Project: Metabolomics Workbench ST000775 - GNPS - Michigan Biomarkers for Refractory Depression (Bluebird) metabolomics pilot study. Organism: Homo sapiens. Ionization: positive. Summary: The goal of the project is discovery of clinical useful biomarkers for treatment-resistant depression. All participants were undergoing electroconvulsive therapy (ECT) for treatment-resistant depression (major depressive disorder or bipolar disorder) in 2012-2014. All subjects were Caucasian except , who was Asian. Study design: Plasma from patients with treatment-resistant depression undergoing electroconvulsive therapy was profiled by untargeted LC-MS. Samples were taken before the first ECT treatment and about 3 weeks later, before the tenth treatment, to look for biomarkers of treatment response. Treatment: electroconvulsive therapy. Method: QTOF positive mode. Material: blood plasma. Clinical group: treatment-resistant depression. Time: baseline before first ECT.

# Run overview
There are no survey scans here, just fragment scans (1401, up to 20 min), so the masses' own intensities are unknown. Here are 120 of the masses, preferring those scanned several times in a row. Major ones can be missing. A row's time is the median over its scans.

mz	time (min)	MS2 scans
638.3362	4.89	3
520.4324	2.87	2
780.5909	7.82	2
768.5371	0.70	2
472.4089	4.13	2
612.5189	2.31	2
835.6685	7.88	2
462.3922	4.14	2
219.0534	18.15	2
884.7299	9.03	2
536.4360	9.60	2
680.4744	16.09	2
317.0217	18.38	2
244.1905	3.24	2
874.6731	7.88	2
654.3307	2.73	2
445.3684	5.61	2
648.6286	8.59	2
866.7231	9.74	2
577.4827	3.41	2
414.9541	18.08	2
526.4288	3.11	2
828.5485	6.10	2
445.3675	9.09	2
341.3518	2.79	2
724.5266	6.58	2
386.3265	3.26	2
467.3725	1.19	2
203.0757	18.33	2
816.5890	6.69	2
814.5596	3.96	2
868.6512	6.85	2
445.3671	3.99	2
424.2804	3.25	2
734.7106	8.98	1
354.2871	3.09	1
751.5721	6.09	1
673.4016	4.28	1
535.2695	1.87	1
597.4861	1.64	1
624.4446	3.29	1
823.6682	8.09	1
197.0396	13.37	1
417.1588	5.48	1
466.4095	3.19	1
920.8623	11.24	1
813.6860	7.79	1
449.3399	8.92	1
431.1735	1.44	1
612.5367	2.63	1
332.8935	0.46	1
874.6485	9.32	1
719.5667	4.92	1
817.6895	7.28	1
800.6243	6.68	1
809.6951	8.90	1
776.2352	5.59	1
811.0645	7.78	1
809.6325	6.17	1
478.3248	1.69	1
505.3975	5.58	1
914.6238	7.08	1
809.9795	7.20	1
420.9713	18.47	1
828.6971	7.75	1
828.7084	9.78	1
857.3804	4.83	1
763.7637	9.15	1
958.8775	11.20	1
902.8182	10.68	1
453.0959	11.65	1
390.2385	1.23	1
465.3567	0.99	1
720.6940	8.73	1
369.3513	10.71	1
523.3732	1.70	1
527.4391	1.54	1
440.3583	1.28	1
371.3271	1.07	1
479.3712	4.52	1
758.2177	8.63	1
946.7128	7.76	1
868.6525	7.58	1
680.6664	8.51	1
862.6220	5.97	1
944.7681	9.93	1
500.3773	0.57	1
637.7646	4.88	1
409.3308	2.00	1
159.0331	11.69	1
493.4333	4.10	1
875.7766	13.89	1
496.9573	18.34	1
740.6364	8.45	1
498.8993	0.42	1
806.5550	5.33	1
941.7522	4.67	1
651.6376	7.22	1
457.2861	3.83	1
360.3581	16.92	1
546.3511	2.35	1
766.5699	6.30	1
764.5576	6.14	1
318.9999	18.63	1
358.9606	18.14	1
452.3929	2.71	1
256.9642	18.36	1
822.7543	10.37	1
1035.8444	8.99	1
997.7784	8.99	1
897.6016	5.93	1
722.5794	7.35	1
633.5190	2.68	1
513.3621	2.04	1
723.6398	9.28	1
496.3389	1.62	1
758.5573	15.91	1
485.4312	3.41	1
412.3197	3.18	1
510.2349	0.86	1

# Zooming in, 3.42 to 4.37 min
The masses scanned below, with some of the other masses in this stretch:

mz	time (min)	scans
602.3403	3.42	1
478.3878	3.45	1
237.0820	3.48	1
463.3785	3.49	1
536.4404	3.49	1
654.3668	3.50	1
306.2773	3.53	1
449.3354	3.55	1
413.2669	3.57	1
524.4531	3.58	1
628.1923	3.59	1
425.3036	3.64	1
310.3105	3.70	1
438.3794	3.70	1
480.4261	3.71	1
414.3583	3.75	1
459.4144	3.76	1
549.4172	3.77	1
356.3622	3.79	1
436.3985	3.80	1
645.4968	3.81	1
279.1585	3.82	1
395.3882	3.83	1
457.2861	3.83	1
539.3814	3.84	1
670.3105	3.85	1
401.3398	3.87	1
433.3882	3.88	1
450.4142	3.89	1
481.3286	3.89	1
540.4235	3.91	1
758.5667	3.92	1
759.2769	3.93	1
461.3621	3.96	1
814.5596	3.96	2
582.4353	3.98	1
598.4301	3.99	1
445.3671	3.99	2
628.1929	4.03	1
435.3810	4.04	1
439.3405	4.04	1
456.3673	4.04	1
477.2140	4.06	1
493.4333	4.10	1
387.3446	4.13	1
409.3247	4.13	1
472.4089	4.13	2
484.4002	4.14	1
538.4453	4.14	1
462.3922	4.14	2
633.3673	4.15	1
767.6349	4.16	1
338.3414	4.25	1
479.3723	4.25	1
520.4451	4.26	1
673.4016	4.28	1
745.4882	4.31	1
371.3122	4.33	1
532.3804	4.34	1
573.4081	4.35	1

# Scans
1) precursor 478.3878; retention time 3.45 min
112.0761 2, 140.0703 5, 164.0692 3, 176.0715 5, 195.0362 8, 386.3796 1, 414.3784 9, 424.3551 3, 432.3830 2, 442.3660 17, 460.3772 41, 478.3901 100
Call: The ion is C29H52NO4+.
Fragment ions:
- 478.3901 = C29H52NO4+ precursor
- 460.3772 = C29H50NO3+ (loss of H2O)
- 442.3660 = C29H48NO2+ (loss of 2 H2O)
- 176.0715 = C10H10NO2+
- 140.0703 = C7H10NO2+
- 112.0761 = C6H10NO+

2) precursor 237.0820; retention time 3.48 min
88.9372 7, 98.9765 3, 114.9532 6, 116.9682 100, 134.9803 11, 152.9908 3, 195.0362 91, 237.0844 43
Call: Likely inorganic or metal-containing ion.

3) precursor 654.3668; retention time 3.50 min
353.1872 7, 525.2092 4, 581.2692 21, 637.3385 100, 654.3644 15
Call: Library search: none. Ranked ion formulas (unconfirmed): C34H56NO9S+ 0.13.

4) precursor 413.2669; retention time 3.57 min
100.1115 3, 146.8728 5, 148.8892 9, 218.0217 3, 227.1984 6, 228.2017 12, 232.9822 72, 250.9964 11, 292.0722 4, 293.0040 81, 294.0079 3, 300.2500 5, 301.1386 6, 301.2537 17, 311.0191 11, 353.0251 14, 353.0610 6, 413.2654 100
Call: Tentative composition C24H38NaO4+. Some main peaks are unassigned, so the spectrum may be mixed.

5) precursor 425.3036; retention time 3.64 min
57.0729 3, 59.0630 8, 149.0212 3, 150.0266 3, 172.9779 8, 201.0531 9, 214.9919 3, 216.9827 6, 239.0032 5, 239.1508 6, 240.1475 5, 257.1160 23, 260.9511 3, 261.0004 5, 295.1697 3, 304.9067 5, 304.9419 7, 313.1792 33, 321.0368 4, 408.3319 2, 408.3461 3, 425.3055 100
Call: Tentative composition C28H41O3+. This spectrum alone may not be enough to confirm it.

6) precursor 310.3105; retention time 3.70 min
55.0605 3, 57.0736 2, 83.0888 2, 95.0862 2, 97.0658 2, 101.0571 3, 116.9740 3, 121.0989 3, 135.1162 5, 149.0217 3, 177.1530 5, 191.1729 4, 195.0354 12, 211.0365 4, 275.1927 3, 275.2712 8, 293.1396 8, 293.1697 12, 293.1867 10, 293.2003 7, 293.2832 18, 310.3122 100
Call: Tentative composition C20H40NO+.

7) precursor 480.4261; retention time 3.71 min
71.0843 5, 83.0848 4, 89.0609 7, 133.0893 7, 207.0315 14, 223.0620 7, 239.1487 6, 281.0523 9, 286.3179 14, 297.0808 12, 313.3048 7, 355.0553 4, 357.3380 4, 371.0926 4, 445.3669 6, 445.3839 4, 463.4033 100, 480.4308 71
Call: [M+NH4]+ of C26H54O6; a weak lead is 2-[2-[2-[2-(2-hexadecoxyethoxy)ethoxy]ethoxy]ethoxy]ethanol, CCCCCCCCCCCCCCCCOCCOCCOCCOCCOCCO or something close to it. Likely class: Organooxygen compounds.
Fragment ions:
- 480.4308 = C26H58NO6+ precursor
- 463.4033 = C26H55O6+ (loss of NH3)
- 239.1487 = C10H23O6+
- 83.0848 = C6H11+

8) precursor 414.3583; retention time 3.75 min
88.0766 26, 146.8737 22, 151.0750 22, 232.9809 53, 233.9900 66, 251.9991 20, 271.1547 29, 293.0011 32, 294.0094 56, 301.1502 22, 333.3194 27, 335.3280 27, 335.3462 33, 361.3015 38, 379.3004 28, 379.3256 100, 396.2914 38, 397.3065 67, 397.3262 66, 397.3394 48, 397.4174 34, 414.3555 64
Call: Tentative composition C24H48NO4+.

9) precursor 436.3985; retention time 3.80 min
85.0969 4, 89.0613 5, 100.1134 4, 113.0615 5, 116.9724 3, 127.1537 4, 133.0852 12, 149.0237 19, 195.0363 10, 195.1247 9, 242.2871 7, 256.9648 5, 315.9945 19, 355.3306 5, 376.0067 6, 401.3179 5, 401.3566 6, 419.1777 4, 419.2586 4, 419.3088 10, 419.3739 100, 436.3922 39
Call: Ion C24H54NO5+, likely [M+NH4]+ of C24H50O5; structure open. A better scan would help confirm this.
Ranked candidates for C24H50O5 [M+NH4]+:
- 2-[2-[2-(2-hexadecoxyethoxy)ethoxy]ethoxy]ethanol, CCCCCCCCCCCCCCCCOCCOCCOCCOCCO 0.42
- other 0.58
Fragment ions:
- 419.3739 = C24H51O5+ (loss of NH3)

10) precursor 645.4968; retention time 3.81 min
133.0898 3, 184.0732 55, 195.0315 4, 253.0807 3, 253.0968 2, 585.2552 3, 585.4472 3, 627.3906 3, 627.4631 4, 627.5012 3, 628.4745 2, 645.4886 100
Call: [M+H]+ of SM 30:2;O2, C35H69N2O6P (rule-based lipid annotation). Only the total of carbons and double bonds is known.
Fragment ions:
- 184.0732 = C5H15NO4P+

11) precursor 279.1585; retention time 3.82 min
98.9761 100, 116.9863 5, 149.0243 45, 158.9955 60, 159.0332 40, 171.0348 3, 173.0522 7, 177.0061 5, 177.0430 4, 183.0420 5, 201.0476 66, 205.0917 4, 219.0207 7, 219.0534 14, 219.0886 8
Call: Reads as calcium adduct ion (CaC10H27N2O4+).

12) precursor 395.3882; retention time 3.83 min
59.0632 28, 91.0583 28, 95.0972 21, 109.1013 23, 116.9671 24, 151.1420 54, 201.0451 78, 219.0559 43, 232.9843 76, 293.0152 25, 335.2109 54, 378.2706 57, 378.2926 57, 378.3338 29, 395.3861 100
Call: Tentative composition C26H51O2+. A better scan would help confirm this.

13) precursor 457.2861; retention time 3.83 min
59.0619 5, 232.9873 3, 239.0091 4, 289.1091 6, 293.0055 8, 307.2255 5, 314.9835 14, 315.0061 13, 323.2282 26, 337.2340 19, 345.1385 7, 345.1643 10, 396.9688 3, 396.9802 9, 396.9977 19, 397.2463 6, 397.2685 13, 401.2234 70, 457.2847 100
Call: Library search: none. Formula: undetermined. Losses from the precursor: C4H8 to 401.2234, C2H4O2 to 397.2685.

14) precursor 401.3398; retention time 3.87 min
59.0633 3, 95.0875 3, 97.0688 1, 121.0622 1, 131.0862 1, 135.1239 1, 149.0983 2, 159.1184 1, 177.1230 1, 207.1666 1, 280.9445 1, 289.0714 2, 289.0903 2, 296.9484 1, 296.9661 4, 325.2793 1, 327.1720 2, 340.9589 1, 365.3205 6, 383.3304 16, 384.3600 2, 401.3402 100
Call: The ion is C27H45O2+. Likely class: Steroids and steroid derivatives.
Ranked candidates:
- alfacalcidol, C=C1C(=CC=C2CCCC3(C)C2CCC3C(C)CCCC(C)C)CC(O)CC1O as [M+H]+ 0.27
- 7-Dehydrocholesterol 5,6-oxide, CC(C)CCCC(C)C1CCC2C3=CC4OC45CC(O)CCC5(C)C3CCC21C as [M+H]+ 0.09
- cholesta-5,7-dien-3beta,25-diol, CC(CCCC(C)(C)O)C1CCC2C3=CC=C4CC(O)CCC4(C)C3CCC21C as [M+H]+ 0.07
- cholestan-6-oxo-3,5-diol (LMST01010126), CC(C)CCCC(C)C1CCC2C3CC(=O)C4(O)CC(O)CCC4(C)C3CCC12C as [M+H-H2O]+ 0.05
- other 0.52
Fragment ions:
- 401.3402 = C27H45O2+ precursor
- 383.3304 = C27H43O+ (loss of H2O)
- 365.3205 = C27H41+ (loss of 2 H2O)
- 159.1184 = C12H15+
- 131.0862 = C10H11+

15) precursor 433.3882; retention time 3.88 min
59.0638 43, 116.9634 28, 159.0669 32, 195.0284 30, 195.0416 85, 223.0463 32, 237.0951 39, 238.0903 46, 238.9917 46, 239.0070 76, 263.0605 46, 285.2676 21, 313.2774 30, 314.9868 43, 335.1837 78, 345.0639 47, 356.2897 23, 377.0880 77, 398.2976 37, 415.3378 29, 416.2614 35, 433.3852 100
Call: Tentative composition C25H53O5+. This ion alone may not settle the call. Some main peaks are unassigned, so the spectrum may be mixed.

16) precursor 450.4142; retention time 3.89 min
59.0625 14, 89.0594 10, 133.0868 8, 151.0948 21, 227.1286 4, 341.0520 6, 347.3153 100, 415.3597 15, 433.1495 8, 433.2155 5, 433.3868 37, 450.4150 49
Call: Ion C25H56NO5+, likely [M+NH4]+ of C25H52O5; structure open.
Fragment ions:
- 450.4150 = C25H56NO5+ precursor
- 433.3868 = C25H53O5+ (loss of NH3)
- 347.3153 = C20H43O4+

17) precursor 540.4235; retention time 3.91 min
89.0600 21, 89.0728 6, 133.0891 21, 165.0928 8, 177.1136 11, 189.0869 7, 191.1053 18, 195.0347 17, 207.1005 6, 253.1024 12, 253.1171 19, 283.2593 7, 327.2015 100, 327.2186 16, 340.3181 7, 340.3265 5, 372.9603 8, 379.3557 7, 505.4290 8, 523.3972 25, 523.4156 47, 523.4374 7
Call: Tentative composition C31H58NO6+. This spectrum alone may not be enough to confirm it.

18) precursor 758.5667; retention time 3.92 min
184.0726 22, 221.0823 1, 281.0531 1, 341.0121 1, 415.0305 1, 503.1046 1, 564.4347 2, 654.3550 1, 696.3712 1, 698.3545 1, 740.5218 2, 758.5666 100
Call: [M+H]+ of PC 34:2, C42H80NO8P (rule-based lipid annotation). Sum composition; the individual chains are not resolved.
Fragment ions:
- 758.5666 = C42H81NO8P+ precursor
- 184.0726 = C5H15NO4P+

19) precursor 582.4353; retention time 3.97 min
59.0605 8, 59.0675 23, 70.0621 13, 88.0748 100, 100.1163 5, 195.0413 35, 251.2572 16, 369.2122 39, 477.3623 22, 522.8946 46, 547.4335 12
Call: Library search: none. Formula: undetermined. Low-mass fragments fit 88.0748 C4H10NO+, 59.0605 C2H7N2+.

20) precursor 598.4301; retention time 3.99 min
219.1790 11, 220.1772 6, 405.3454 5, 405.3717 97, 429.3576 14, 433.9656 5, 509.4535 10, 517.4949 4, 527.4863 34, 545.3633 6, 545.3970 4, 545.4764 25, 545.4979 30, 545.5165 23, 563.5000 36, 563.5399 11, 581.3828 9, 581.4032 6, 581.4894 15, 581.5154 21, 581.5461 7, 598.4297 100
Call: The ion is C33H60NO8+. A better scan would help confirm this.

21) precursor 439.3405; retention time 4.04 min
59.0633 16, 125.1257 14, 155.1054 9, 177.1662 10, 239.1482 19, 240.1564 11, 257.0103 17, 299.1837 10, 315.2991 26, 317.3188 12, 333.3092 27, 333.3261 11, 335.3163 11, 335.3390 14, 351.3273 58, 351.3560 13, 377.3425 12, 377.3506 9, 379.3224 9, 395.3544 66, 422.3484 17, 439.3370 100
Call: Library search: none. Formula: undetermined. Losses from the precursor: C2H4O2 to 379.3224.

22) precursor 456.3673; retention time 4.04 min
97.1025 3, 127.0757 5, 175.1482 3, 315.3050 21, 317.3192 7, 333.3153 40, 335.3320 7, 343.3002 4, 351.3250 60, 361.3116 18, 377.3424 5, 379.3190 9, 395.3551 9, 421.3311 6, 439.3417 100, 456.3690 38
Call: Ion C26H50NO5+, likely [M+NH4]+ of C26H46O5; structure open. Likely class: Fatty Acyls.
Ranked candidates for C26H46O5 [M+NH4]+:
- CCCCCCCCCCCCCCCCCC=C1CC(CO)(COC(C)=O)OC1=O 0.46
- other 0.54
Fragment ions:
- 456.3690 = C26H50NO5+ precursor
- 439.3417 = C26H47O5+ (loss of NH3)
- 421.3311 = C26H45O4+ (loss of H2O + NH3)
- 395.3551 = C25H47O3+ (loss of CH3NO2)
- 379.3190 = C24H43O3+ (loss of C2H7NO2)
- 377.3424 = C25H45O2+ (loss of CH5NO3)
- 361.3116 = C24H41O2+
- 351.3250 = C23H43O2+
- 335.3320 = C23H43O+
- 333.3153 = C23H41O+
- 317.3192 = C23H41+
- 315.3050 = C23H39+
- 127.0757 = C7H11O2+

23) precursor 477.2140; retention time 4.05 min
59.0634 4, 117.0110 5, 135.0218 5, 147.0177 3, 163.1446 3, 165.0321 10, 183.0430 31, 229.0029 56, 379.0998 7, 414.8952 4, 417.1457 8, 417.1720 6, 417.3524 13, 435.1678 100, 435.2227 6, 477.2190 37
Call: Tentative composition C22H39O7P2+.
Fragment ions:
- 477.2190 = C22H39O7P2+ precursor
- 435.1678 = C19H33O7P2+ (loss of C3H6)
- 229.0029 = C5H11O6P2+
- 165.0321 = C5H10O4P+
- 135.0218 = C4H8O3P+

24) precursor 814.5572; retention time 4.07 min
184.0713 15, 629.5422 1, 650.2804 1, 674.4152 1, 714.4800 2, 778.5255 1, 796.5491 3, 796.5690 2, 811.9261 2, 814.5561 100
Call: Tentative composition C44H81NO10P+. A better scan would help confirm this.

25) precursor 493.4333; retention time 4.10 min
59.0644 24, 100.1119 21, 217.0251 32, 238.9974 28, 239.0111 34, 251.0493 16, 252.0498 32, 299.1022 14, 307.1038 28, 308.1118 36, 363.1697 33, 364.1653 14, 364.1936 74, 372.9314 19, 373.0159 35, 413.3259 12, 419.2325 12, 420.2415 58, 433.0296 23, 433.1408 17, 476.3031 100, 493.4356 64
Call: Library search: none. Formula: undetermined. Low-mass fragments fit 100.1119 C6H14N+.

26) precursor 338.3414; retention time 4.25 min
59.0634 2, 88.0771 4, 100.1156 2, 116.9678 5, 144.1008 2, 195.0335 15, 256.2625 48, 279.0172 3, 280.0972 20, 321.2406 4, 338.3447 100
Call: [M+H]+ of C22H43NO; a weak lead is N-cyclohexylhexadecanamide, CCCCCCCCCCCCCCCC(=O)NC1CCCCC1 or something close to it.
Fragment ions:
- 338.3447 = C22H44NO+ precursor
- 256.2625 = C16H34NO+ (loss of C6H10)
- 88.0771 = C4H10NO+

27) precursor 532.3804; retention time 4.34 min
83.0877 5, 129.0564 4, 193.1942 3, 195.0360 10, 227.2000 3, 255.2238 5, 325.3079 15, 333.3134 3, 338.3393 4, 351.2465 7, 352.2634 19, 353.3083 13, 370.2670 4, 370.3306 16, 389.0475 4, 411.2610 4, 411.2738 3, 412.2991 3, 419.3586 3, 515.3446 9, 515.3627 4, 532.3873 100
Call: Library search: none. Formula: undetermined. Losses from the precursor: C6H10O5 to 370.3306.

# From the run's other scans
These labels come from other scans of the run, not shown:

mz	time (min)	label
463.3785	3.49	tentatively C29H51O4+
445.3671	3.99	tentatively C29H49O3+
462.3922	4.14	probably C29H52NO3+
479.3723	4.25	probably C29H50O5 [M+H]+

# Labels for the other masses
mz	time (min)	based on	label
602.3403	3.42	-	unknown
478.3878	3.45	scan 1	C29H52NO4+
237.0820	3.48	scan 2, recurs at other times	probably an inorganic or metal-containing ion (perhaps background, or a peak's tail)
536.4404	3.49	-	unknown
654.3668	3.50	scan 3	unknown
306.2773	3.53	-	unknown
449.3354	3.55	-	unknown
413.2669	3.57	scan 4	tentatively C24H38NaO4+ (the spectrum may be mixed)
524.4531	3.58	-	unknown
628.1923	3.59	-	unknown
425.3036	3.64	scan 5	tentatively C28H41O3+
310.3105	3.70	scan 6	tentatively C20H40NO+
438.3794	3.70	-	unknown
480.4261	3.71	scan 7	tentatively 2-[2-[2-[2-(2-hexadecoxyethoxy)ethoxy]ethoxy]ethoxy]ethanol or an isomer, C26H54O6 [M+NH4]+, usually a lab contaminant
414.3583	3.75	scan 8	tentatively C24H48NO4+
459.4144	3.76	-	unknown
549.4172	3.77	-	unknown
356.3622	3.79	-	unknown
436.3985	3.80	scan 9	probably C24H50O5 [M+NH4]+
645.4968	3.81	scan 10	SM 30:2;O2, C35H69N2O6P [M+H]+
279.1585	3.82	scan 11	probably a calcium adduct ion
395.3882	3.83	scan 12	tentatively C26H51O2+
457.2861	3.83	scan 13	unknown
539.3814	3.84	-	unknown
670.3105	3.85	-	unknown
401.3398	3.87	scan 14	C27H45O2+
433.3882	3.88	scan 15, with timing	probably [M+H]+ of the molecule that gives 450.4142 (C25H52O5)
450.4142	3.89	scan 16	probably C25H52O5 [M+NH4]+
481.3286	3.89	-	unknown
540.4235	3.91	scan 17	tentatively C31H58NO6+
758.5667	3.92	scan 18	PC 34:2, C42H80NO8P [M+H]+
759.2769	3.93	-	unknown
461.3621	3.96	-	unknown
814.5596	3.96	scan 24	tentatively C44H81NO10P+
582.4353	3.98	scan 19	unknown
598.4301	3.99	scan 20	probably C33H60NO8+
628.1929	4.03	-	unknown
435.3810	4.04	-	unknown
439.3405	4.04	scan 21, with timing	probably [M+H]+ of the molecule that gives 456.3673 (C26H46O5)
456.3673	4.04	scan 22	probably C26H46O5 [M+NH4]+
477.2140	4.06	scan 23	tentatively C22H39O7P2+
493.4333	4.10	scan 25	unknown
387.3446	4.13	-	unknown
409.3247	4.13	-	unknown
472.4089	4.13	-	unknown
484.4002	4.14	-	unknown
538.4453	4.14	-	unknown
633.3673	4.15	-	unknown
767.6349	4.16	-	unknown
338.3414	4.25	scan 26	tentatively N-cyclohexylhexadecanamide or an isomer, C22H43NO [M+H]+, usually a lab contaminant
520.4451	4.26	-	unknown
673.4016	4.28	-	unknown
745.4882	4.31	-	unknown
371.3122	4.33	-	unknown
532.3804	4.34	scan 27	unknown
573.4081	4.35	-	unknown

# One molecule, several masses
- At 3.89 min, 2 masses probably come from one molecule, C25H52O5: 450.4142 [M+NH4]+ and 433.3882 [M+H]+.
- At 4.04 min, 2 masses probably come from one molecule, C26H46O5: 456.3673 [M+NH4]+ and 439.3405 [M+H]+.